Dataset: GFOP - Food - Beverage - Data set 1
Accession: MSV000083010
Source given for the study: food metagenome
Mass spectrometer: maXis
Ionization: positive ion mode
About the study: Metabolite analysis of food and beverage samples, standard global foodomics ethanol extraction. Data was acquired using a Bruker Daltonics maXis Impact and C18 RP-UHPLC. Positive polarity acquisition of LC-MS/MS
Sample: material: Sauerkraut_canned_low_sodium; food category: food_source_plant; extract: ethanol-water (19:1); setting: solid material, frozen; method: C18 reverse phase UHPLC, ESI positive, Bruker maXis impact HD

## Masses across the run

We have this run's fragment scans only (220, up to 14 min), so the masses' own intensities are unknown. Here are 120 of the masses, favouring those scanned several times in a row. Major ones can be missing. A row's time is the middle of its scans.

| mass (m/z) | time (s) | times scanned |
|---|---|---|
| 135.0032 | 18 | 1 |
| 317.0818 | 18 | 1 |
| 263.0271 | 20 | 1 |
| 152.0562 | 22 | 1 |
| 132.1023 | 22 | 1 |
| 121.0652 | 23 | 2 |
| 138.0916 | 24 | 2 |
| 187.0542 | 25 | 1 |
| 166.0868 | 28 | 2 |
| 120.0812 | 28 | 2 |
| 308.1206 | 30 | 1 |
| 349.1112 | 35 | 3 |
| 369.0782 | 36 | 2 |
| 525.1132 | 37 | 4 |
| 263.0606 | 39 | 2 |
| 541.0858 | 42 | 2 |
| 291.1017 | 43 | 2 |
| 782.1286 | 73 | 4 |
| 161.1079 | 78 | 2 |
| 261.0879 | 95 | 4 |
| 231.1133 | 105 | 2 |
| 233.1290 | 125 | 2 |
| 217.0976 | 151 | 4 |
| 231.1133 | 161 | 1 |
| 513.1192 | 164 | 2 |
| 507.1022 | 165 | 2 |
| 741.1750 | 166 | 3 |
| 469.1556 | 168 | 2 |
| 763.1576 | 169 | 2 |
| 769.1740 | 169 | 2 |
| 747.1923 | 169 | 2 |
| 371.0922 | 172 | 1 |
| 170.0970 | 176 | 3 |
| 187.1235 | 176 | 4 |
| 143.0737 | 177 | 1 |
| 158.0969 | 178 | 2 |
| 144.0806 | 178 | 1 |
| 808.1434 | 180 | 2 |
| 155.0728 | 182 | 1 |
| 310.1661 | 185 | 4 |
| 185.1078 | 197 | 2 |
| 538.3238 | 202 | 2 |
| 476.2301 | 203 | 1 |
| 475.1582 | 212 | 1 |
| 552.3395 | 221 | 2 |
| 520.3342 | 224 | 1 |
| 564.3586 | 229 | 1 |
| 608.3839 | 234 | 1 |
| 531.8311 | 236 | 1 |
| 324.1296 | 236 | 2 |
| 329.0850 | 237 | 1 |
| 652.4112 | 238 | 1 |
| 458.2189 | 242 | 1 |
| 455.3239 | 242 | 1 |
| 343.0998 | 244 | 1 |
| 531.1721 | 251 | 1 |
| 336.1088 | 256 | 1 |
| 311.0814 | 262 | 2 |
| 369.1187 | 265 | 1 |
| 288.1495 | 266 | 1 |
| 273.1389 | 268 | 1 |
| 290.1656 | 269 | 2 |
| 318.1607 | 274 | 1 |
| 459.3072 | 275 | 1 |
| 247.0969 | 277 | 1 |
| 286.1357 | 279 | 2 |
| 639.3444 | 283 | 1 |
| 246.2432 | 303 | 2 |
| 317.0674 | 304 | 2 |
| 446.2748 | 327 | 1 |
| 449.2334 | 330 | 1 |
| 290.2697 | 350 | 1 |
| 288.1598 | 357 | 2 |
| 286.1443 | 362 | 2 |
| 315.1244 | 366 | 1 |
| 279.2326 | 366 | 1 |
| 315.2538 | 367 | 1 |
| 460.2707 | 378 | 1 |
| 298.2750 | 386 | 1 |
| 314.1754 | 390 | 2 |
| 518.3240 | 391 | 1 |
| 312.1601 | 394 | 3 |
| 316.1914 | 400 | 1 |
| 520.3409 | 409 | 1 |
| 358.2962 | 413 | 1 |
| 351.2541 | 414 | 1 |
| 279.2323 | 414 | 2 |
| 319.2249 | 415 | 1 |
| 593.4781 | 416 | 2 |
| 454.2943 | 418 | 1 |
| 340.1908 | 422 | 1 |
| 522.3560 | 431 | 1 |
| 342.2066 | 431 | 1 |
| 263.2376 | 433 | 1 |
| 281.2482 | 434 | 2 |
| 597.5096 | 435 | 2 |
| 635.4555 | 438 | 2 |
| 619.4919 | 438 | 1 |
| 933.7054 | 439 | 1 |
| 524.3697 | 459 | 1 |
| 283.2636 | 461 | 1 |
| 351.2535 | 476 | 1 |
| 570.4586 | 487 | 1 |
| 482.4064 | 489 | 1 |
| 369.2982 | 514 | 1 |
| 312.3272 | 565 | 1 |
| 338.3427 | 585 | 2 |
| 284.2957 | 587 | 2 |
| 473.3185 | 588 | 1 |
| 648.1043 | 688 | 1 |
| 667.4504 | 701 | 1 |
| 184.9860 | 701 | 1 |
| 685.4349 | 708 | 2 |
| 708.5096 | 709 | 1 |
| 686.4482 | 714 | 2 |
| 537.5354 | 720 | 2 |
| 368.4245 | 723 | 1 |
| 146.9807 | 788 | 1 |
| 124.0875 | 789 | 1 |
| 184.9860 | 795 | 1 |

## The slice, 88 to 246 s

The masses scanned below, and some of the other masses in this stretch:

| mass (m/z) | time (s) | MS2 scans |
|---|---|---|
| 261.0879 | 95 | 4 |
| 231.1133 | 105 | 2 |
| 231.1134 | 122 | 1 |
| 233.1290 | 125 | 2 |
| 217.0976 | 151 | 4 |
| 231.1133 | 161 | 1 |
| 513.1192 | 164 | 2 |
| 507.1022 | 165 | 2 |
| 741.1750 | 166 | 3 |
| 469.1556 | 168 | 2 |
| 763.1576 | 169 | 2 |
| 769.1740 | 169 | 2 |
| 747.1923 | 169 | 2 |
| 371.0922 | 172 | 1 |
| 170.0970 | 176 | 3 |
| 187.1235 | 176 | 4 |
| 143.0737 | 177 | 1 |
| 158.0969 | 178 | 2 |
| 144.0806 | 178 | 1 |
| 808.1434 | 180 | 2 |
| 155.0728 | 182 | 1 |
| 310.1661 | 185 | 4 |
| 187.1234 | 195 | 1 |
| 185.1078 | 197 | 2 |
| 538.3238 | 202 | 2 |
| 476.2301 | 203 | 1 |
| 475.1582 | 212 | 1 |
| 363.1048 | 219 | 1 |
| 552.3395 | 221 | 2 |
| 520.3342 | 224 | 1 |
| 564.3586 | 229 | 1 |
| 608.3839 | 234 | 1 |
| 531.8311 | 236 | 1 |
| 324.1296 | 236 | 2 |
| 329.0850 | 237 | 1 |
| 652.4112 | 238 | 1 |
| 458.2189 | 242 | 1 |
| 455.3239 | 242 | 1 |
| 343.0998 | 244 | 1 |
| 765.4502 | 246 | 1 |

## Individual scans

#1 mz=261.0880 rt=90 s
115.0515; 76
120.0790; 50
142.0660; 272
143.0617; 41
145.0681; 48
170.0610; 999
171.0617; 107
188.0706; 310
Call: [M+H]+ of C13H12N2O4; best candidate, uncertain: O=C(O)C1Cc2c([nH]c3ccccc23)C(C(=O)O)N1. (p = 0.58).
Possible structures for C13H12N2O4 [M+H]+ (probability):
- O=C(O)C1Cc2c([nH]c3ccccc23)C(C(=O)O)N1 (0.58)
- not listed (0.42)
Peaks:
- 115.0515 C4H7N2O2+
- 142.0660 C10H8N+
- 143.0617 C9H7N2+
- 170.0610 C11H8NO+ (C2H5NO3 lost)
- 188.0706 C11H10NO2+ (C2H3NO2 lost)

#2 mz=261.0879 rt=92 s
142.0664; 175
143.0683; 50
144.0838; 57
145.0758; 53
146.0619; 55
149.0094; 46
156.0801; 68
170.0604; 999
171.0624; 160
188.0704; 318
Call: [M+H]+ of C13H12N2O4; best candidate, uncertain: O=C(O)C1Cc2c([nH]c3ccccc23)C(C(=O)O)N1. (p = 0.58).
Possible structures for C13H12N2O4 [M+H]+ (probability):
- O=C(O)C1Cc2c([nH]c3ccccc23)C(C(=O)O)N1 (0.58)
- not listed (0.42)
Peaks:
- 142.0664 C10H8N+
- 145.0758 C9H9N2+
- 170.0604 C11H8NO+ (C2H5NO3 lost)
- 188.0704 C11H10NO2+ (C2H3NO2 lost)

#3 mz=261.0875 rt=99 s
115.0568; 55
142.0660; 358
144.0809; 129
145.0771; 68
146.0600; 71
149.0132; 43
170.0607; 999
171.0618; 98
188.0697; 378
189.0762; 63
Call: [M+H]+ of C13H12N2O4; best candidate, uncertain: O=C(O)C1Cc2c([nH]c3ccccc23)C(C(=O)O)N1. (p = 0.58).
Possible structures for C13H12N2O4 [M+H]+ (probability):
- O=C(O)C1Cc2c([nH]c3ccccc23)C(C(=O)O)N1 (0.58)
- not listed (0.42)
Peaks:
- 142.0660 C10H8N+
- 144.0809 C10H10N+
- 145.0771 C9H9N2+
- 146.0600 C9H8NO+
- 170.0607 C11H8NO+ (C2H5NO3 lost)

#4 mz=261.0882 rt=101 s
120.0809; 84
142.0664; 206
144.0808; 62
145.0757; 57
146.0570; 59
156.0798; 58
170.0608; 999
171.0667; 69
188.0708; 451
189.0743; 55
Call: [M+H]+ of C13H12N2O4; best candidate, uncertain: O=C(O)C1Cc2c([nH]c3ccccc23)C(C(=O)O)N1. (p = 0.57).
Possible structures for C13H12N2O4 [M+H]+ (probability):
- O=C(O)C1Cc2c([nH]c3ccccc23)C(C(=O)O)N1 (0.57)
- not listed (0.43)
Peaks:
- 120.0809 C8H10N+
- 142.0664 C10H8N+
- 144.0808 C10H10N+
- 145.0757 C9H9N2+
- 170.0608 C11H8NO+ (C2H5NO3 lost)
- 188.0708 C11H10NO2+ (C2H3NO2 lost)

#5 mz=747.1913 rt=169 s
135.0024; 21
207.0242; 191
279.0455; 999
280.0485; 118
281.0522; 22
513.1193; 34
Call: Likely formula C36H36O16 ([M+Na]+, ion C36H36NaO16+). Another ion of the same compound would help confirm this. (p = 0.87)

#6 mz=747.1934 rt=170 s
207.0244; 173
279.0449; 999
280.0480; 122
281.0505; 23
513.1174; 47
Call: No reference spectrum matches. Ranked ion formulas (unconfirmed): C30H39N2O18S+ 0.77.

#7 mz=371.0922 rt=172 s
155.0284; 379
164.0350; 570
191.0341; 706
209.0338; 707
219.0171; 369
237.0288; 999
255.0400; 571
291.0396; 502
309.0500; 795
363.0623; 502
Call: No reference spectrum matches. No confident formula.

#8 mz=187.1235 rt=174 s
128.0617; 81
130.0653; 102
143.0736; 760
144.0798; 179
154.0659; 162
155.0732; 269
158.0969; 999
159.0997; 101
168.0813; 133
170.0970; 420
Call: [M+H]+ of C12H14N2; best candidate, uncertain: Tetrahydroharman, CC1NCCc2c1[nH]c1ccccc21. (p = 0.63).
Possible structures for C12H14N2 [M+H]+ (probability):
- Tetrahydroharman, CC1NCCc2c1[nH]c1ccccc21 (0.63)
- 1-methyl-2,3,4,5-tetrahydro-1H-pyrido[4,3-b]indole, CC1NCCc2[nH]c3ccccc3c21 (0.06)
- not listed (0.31)
Peaks:
- 130.0653 C9H8N+ (C3H7N lost)
- 143.0736 C10H9N+•
- 155.0732 C11H9N+•
- 158.0969 C11H12N+ (CH3N lost)
- 170.0970 C12H12N+ (NH3 lost)

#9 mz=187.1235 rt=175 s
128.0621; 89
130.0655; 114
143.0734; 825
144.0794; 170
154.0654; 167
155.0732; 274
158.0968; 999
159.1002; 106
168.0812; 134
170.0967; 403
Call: [M+H]+ of C12H14N2; best candidate, uncertain: Tetrahydroharman, CC1NCCc2c1[nH]c1ccccc21. (p = 0.63).
Possible structures for C12H14N2 [M+H]+ (probability):
- Tetrahydroharman, CC1NCCc2c1[nH]c1ccccc21 (0.63)
- 1-methyl-2,3,4,5-tetrahydro-1H-pyrido[4,3-b]indole, CC1NCCc2[nH]c3ccccc3c21 (0.06)
- not listed (0.31)
Peaks:
- 130.0655 C9H8N+ (C3H7N lost)
- 143.0734 C10H9N+•
- 155.0732 C11H9N+•
- 158.0968 C11H12N+ (CH3N lost)
- 170.0967 C12H12N+ (NH3 lost)

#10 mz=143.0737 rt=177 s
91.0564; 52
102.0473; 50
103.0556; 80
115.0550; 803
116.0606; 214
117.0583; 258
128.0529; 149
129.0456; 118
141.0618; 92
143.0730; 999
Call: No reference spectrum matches. No confident formula. Low-mass fragments fit 115.0550 C9H7+.

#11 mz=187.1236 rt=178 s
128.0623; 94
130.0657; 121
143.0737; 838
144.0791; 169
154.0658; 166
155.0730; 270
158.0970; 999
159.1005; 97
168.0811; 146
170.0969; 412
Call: [M+H]+ of C12H14N2; best candidate, uncertain: Tetrahydroharman, CC1NCCc2c1[nH]c1ccccc21. (p = 0.63).
Possible structures for C12H14N2 [M+H]+ (probability):
- Tetrahydroharman, CC1NCCc2c1[nH]c1ccccc21 (0.63)
- 1-methyl-2,3,4,5-tetrahydro-1H-pyrido[4,3-b]indole, CC1NCCc2[nH]c3ccccc3c21 (0.06)
- not listed (0.31)
Peaks:
- 130.0657 C9H8N+ (C3H7N lost)
- 143.0737 C10H9N+•
- 155.0730 C11H9N+•
- 158.0970 C11H12N+ (CH3N lost)
- 170.0969 C12H12N+ (NH3 lost)

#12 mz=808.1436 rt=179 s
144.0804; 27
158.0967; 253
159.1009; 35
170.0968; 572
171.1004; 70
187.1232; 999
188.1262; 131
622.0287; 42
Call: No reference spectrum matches. No confident formula. Low-mass fragments fit 170.0968 C12H12N+, 158.0967 C11H12N+.

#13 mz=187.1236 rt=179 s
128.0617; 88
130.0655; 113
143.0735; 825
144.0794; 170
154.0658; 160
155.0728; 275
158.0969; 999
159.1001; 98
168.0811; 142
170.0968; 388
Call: [M+H]+ of C12H14N2; best candidate, uncertain: Tetrahydroharman, CC1NCCc2c1[nH]c1ccccc21. (p = 0.63).
Possible structures for C12H14N2 [M+H]+ (probability):
- Tetrahydroharman, CC1NCCc2c1[nH]c1ccccc21 (0.63)
- 1-methyl-2,3,4,5-tetrahydro-1H-pyrido[4,3-b]indole, CC1NCCc2[nH]c3ccccc3c21 (0.06)
- not listed (0.31)
Peaks:
- 130.0655 C9H8N+ (C3H7N lost)
- 143.0735 C10H9N+•
- 155.0728 C11H9N+•
- 158.0969 C11H12N+ (CH3N lost)
- 170.0968 C12H12N+ (NH3 lost)

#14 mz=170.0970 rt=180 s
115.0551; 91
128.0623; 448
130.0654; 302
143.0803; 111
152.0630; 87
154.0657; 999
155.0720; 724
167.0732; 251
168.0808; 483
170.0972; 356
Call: Comes out with scan 8, and the two masses fit one molecule, C12H14N2, as [M+H]+ there and [M+H-NH3]+ here. So this ion is probably C12H12N+.
Peaks:
- 115.0551 C9H7+ (C3H5N lost)
- 128.0623 C10H8+•
- 130.0654 C9H8N+ (C3H4 lost)
- 154.0657 C11H8N+ (CH4 lost)
- 170.0972 C12H12N+ (precursor)

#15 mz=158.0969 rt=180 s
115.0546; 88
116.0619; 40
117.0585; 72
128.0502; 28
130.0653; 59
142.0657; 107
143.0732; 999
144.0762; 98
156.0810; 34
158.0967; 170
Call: Composition C11H12N+; not identified further. May be an in-source fragment. (p = 1.00).
Peaks:
- 115.0546 C9H7+ (C2H5N lost)
- 130.0653 C9H8N+ (C2H4 lost)
- 142.0657 C10H8N+ (CH4 lost)
- 143.0732 C10H9N+•
- 158.0967 C11H12N+ (precursor)

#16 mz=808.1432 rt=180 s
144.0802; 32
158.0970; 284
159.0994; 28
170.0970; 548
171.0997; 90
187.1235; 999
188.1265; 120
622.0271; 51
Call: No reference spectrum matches. No confident formula. Low-mass fragments fit 170.0970 C12H12N+, 158.0970 C11H12N+.

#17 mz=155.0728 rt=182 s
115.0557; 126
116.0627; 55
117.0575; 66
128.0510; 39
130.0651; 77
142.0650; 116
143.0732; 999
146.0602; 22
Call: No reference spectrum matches. No confident formula. Low-mass fragments fit 142.0650 C10H8N+.

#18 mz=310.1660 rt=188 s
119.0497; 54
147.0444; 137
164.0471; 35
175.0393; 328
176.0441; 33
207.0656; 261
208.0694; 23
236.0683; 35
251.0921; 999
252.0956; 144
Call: Sinapine, C16H24NO5, [M]+, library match (level 2). SMILES COc1cc(C=CC(=O)OCC[N+](C)(C)C)cc(OC)c1O.
Peaks:
- 119.0497 C8H7O+
- 147.0444 C9H7O2+ coumaroyl acylium
- 207.0656 C11H11O4+ from *C(=O)C=Cc1cc(OC)c(O)c(OC)c1
- 251.0921 C13H15O5+ from *CCOC(=O)C=Cc1cc(OC)c(O)c(OC)c1

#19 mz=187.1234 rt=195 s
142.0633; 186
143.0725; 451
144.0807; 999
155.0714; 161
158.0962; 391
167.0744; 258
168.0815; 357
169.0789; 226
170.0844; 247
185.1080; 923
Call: Likely formula C12H14N2 ([M+H]+, ion C12H15N2+).

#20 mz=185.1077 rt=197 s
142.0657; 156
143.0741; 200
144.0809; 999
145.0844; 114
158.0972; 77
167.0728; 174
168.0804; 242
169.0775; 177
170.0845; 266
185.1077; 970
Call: Composition C12H13N2+; not identified further. (p = 1.00).
Peaks:
- 142.0657 C10H8N+ (C2H5N lost)
- 143.0741 C10H9N+•
- 144.0809 C10H10N+ (C2H3N lost)
- 158.0972 C11H12N+ (HCN lost)
- 167.0728 C12H9N+•
- 168.0804 C12H10N+ (NH3 lost)
- 169.0775 C11H9N2+ (CH4 lost)
- 170.0845 C11H10N2+•
- 185.1077 C12H13N2+ (precursor)

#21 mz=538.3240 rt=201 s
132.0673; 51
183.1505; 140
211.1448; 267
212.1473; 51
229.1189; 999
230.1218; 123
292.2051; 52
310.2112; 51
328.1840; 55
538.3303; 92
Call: Likely formula C26H43N5O7 ([M+H]+, ion C26H44N5O7+). (p = 0.81).
Possible structures for C26H43N5O7 [M+H]+ (probability):
- CC(C)CC(N)C(=O)N1CCCC1C(=O)NC(C(=O)N1CCCC1C(=O)N1CC(O)CC1C(=O)O)C(C)C (in silico) (0.11)
- not listed (0.89)
Peaks:
- 183.1505 C10H19N2O+
- 211.1448 C11H19N2O2+
- 229.1189 C10H17N2O4+
- 328.1840 C10H26N5O7+
- 538.3303 C26H44N5O7+ (precursor)

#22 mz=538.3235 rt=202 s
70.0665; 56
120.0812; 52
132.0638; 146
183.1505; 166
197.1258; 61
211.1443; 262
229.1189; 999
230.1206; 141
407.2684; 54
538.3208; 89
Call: Likely formula C26H43N5O7 ([M+H]+, ion C26H44N5O7+). (p = 0.81).
Possible structures for C26H43N5O7 [M+H]+ (probability):
- CC(C)CC(N)C(=O)N1CCCC1C(=O)NC(C(=O)N1CCCC1C(=O)N1CC(O)CC1C(=O)O)C(C)C (in silico) (0.11)
- not listed (0.89)
Peaks:
- 120.0812 C8H10N+
- 183.1505 C10H19N2O+
- 197.1258 C5H17N4O4+
- 211.1443 C11H19N2O2+
- 229.1189 C10H17N2O4+
- 538.3208 C26H44N5O7+ (precursor)

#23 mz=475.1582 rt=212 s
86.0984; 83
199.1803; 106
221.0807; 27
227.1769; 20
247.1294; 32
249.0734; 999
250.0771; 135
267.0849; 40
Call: Ion formula probably C22H28NaO10+. (p = 0.75).
Peaks:
- 249.0734 C11H14NaO5+
- 267.0849 C11H16NaO6+

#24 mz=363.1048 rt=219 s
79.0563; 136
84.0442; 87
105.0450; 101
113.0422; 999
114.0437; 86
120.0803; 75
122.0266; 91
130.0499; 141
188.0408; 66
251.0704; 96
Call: Likely formula C14H22N2O5S2 ([M+H]+, ion C14H23N2O5S2+). (p = 0.79).
Possible structures for C14H22N2O5S2 [M+H]+ (probability):
- O=C(CCC(NCC=CC=CCS)C(=O)O)NC(CS)C(=O)O (in silico) (0.20)
- not listed (0.80)
Peaks:
- 84.0442 C4H6NO+
- 105.0450 C6H5N2+
- 113.0422 C6H9S+
- 120.0803 C8H10N+
- 122.0266 C3H8NO2S+
- 130.0499 C5H8NO3+
- 251.0704 C8H15N2O5S+

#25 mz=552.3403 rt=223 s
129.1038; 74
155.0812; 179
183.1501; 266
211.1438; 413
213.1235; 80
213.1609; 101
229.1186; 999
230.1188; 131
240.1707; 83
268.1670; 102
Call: Likely formula C27H45N5O7 ([M+H]+, ion C27H46N5O7+). (p = 0.95).
Peaks:
- 155.0812 C7H11N2O2+
- 183.1501 C10H19N2O+
- 211.1438 C9H17N5O+•
- 213.1235 C10H17N2O3+
- 213.1609 C11H21N2O2+
- 229.1186 C10H17N2O4+
- 230.1188 C14H16NO2+
- 240.1707 C12H22N3O2+
- 268.1670 C13H22N3O3+

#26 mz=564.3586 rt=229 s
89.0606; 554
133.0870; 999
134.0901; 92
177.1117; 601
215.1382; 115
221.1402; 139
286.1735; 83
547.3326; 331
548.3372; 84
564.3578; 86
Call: [M+NH4]+ of C24H50O13: dodecaethylene glycol, OCCOCCOCCOCCOCCOCCOCCOCCOCCOCCOCCOCCO. A better scan would help confirm this. (p = 0.93).
Possible structures for C24H50O13 [M+NH4]+ (probability):
- dodecaethylene glycol, OCCOCCOCCOCCOCCOCCOCCOCCOCCOCCOCCOCCO (0.93)
- not listed (0.07)
Peaks:
- 89.0606 C4H9O2+ from *CCOCCO
- 133.0870 C6H13O3+ from *CCOCCOCCO
- 547.3326 C24H51O13+ (NH3 lost)
- 564.3578 C24H54NO13+ (precursor)

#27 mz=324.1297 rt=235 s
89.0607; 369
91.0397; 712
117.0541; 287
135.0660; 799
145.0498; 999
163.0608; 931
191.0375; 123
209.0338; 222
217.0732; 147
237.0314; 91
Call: [M+NH4]+ of C12H18O9; best candidate, uncertain: CC(O)C(=O)OC(C)C(=O)OC(C)C(=O)OC(C)C(=O)O. (p = 0.58).
Possible structures for C12H18O9 [M+NH4]+ (probability):
- CC(O)C(=O)OC(C)C(=O)OC(C)C(=O)OC(C)C(=O)O (0.58)
- CC(O)C(=O)OC(C)C(=O)OCCC(=O)OCCC(=O)O (0.05)
- CC(OC(=O)C(C)OC(C)C(=O)OC(C)C(=O)O)C(=O)O (0.05)
- not listed (0.32)
Peaks:
- 89.0607 C4H9O2+
- 91.0397 C3H7O3+
- 117.0541 C5H9O3+
- 135.0660 C5H11O4+
- 145.0498 C6H9O4+
- 163.0608 C6H11O5+

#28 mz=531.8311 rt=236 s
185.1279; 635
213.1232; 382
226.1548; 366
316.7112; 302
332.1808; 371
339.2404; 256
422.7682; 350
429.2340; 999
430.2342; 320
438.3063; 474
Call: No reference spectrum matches. No confident formula.

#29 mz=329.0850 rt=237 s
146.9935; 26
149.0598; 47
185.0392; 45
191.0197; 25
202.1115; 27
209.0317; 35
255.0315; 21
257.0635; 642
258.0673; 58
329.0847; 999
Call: Comes out with scan 27, and together they fit one molecule, C12H18O9, as [M+NH4]+ there and [M+Na]+ here. So this ion is probably C12H18NaO9+.
Peaks:
- 146.9935 C4H3O6+
- 149.0598 C9H9O2+
- 257.0635 C9H14NaO7+ (C3H4O2 lost)
- 329.0847 C12H18NaO9+ (precursor)

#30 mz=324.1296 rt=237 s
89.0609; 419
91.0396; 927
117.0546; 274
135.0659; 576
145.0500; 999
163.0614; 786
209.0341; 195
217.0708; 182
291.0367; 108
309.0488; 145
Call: [M+NH4]+ of C12H18O9; best candidate, uncertain: CC(O)C(=O)OC(C)C(=O)OC(C)C(=O)OC(C)C(=O)O. (p = 0.56).
Possible structures for C12H18O9 [M+NH4]+ (probability):
- CC(O)C(=O)OC(C)C(=O)OC(C)C(=O)OC(C)C(=O)O (0.56)
- CC(O)C(=O)OC(C)C(=O)OCCC(=O)OCCC(=O)O (0.05)
- CC(OC(=O)C(C)OC(C)C(=O)OC(C)C(=O)O)C(=O)O (0.05)
- not listed (0.34)
Peaks:
- 89.0609 C4H9O2+
- 91.0396 C3H7O3+
- 117.0546 C5H9O3+
- 135.0659 C5H11O4+
- 145.0500 C6H9O4+
- 163.0614 C6H11O5+
- 217.0708 C9H13O6+

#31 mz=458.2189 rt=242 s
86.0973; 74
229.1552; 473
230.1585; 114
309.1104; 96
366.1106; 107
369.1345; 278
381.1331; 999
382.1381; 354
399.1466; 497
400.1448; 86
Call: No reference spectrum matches. No confident formula. Neutral losses: C3H9N to 399.1466. Low-mass fragments fit 86.0973 C5H12N+.

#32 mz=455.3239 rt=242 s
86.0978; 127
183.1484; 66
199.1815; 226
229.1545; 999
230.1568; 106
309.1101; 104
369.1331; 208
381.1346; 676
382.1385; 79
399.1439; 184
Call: Likely formula C23H42N4O5 ([M+H]+, ion C23H43N4O5+).

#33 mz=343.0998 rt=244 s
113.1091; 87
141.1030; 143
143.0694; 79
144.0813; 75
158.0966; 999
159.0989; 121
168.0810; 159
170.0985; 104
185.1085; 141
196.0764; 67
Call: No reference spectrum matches. No confident formula. Low-mass fragments fit 141.1030 C7H13N2O+.

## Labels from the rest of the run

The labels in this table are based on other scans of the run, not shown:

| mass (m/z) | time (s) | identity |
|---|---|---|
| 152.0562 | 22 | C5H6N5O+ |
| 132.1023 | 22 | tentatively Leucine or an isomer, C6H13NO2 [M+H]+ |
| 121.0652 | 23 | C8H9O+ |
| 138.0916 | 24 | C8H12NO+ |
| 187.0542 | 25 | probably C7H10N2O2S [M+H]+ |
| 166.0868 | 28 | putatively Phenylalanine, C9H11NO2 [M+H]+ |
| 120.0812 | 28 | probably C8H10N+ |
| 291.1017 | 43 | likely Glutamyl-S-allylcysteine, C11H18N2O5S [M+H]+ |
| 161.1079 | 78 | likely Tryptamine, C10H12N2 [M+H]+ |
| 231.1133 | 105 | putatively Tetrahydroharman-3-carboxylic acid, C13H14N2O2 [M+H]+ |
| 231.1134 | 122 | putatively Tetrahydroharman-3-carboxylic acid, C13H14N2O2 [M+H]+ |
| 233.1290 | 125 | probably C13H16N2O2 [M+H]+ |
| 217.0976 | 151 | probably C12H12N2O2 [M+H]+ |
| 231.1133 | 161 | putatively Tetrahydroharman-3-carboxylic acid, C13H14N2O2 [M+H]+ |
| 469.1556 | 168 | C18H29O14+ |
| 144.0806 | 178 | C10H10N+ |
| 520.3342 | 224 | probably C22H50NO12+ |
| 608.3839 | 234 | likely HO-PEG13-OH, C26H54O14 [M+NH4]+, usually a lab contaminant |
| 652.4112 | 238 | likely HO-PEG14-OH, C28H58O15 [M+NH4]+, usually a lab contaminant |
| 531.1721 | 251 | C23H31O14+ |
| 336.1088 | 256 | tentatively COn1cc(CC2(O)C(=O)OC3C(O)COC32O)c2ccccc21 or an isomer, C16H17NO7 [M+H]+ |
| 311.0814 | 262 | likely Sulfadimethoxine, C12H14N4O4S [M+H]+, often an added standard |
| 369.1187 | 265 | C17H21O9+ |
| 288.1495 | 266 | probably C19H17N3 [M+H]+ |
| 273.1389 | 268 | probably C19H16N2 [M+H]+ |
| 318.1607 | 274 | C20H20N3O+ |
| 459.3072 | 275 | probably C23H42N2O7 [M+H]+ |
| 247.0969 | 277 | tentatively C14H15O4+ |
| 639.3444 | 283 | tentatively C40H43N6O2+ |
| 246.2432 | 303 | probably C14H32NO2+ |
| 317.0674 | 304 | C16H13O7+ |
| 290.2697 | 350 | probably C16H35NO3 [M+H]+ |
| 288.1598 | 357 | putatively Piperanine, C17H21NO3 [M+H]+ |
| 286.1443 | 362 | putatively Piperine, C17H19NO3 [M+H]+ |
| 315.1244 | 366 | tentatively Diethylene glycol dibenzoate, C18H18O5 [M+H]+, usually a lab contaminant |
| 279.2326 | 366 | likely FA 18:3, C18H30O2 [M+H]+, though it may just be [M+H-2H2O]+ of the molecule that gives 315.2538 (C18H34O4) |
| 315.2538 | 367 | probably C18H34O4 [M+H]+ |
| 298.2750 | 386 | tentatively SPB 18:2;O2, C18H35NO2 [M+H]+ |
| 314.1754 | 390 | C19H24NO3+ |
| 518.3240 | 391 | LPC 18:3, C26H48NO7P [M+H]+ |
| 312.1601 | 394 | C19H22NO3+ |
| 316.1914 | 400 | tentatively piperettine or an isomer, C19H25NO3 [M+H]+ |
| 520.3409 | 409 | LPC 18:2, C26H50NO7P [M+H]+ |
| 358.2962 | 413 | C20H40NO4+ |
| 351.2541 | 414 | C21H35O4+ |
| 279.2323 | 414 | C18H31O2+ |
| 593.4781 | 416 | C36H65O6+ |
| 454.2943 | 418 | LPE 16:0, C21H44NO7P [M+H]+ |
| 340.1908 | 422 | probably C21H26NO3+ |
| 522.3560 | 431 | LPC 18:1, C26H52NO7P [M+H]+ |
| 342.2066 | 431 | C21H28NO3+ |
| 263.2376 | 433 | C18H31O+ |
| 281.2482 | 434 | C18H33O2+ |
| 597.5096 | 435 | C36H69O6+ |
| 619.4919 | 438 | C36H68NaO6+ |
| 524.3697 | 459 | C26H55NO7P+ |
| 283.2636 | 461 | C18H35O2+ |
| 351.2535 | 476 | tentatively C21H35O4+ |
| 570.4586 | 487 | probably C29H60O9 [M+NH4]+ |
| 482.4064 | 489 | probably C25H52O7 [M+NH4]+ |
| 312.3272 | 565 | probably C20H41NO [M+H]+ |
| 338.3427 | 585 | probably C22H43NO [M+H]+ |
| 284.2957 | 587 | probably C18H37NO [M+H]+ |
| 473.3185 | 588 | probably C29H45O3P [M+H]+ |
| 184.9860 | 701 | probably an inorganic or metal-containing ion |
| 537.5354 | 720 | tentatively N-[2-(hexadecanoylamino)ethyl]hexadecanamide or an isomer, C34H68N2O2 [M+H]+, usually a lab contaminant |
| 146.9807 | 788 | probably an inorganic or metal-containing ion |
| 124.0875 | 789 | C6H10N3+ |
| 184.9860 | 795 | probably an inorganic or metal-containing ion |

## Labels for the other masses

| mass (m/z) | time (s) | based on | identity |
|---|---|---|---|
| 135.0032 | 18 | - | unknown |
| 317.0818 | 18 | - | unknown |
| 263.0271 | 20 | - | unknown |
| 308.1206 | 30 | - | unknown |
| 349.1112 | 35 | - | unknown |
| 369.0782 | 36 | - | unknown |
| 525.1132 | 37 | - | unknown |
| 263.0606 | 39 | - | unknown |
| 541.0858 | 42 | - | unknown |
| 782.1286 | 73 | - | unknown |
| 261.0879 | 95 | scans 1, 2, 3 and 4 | tentatively O=C(O)C1Cc2c([nH]c3ccccc23)C(C(=O)O)N1, C13H12N2O4 [M+H]+ |
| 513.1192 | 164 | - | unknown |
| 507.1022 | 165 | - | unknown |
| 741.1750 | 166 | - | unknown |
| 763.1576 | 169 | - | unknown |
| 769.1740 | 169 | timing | probably [M+2Na-H]+ of the molecule that gives 747.1923 (C36H36O16) |
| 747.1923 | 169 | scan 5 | probably C36H36O16 [M+Na]+ |
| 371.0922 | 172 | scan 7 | unknown |
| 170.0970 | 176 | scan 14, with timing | probably [M+H-NH3]+ of the molecule that gives 187.1235 (tentatively Tetrahydroharman) |
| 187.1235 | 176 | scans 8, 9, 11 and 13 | tentatively Tetrahydroharman, C12H14N2 [M+H]+ |
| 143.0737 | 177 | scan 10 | unknown |
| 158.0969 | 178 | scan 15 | C11H12N+ |
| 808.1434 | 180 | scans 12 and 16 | unknown |
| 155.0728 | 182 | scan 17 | unknown |
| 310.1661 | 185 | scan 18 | putatively Sinapine, C16H24NO5 [M]+ |
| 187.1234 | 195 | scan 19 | probably C12H14N2 [M+H]+ |
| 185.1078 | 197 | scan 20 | C12H13N2+ |
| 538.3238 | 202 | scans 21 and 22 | probably C26H43N5O7 [M+H]+ |
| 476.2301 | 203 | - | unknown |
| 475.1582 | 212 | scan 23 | tentatively C22H28NaO10+ |
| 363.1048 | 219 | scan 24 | probably C14H22N2O5S2 [M+H]+ |
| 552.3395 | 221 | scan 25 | probably C27H45N5O7 [M+H]+ |
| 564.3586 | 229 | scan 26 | likely dodecaethylene glycol, C24H50O13 [M+NH4]+, usually a lab contaminant |
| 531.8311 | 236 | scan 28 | unknown |
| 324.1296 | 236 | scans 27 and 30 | tentatively CC(O)C(=O)OC(C)C(=O)OC(C)C(=O)OC(C)C(=O)O, C12H18O9 [M+NH4]+ |
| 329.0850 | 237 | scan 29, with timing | probably [M+Na]+ of the molecule that gives 324.1296 (tentatively CC(O)C(=O)OC(C)C(=O)OC(C)C(=O)OC(C)C(=O)O) |
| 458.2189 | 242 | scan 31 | unknown |
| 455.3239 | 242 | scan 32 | probably C23H42N4O5 [M+H]+ |
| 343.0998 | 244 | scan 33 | unknown |
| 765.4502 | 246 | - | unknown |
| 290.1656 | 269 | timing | probably [M+NH4]+ of the molecule that gives 273.1389 (C19H16N2) |
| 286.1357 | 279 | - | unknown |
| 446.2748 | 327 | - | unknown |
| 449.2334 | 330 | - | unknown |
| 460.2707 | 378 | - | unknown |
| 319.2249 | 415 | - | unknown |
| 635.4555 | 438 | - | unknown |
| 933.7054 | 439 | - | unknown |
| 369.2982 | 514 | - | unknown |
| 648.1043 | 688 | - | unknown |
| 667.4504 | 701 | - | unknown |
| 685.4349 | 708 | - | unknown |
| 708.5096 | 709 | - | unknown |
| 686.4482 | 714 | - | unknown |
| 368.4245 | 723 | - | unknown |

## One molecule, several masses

- At 169 s, 2 masses probably come from one molecule, C36H36O16: 747.1923 [M+Na]+ and 769.1740 [M+2Na-H]+.
- At 176 s, 2 masses probably come from one molecule, tentatively Tetrahydroharman (C12H14N2): 187.1235 [M+H]+ and 170.0970 [M+H-NH3]+.
- At 236 s, 2 masses probably come from one molecule, tentatively CC(O)C(=O)OC(C)C(=O)OC(C)C(=O)OC(C)C(=O)O (C12H18O9): 324.1296 [M+NH4]+ and 329.0850 [M+Na]+.
- At 268 s, 2 masses probably come from one molecule, C19H16N2: 273.1389 [M+H]+ and 290.1656 [M+NH4]+.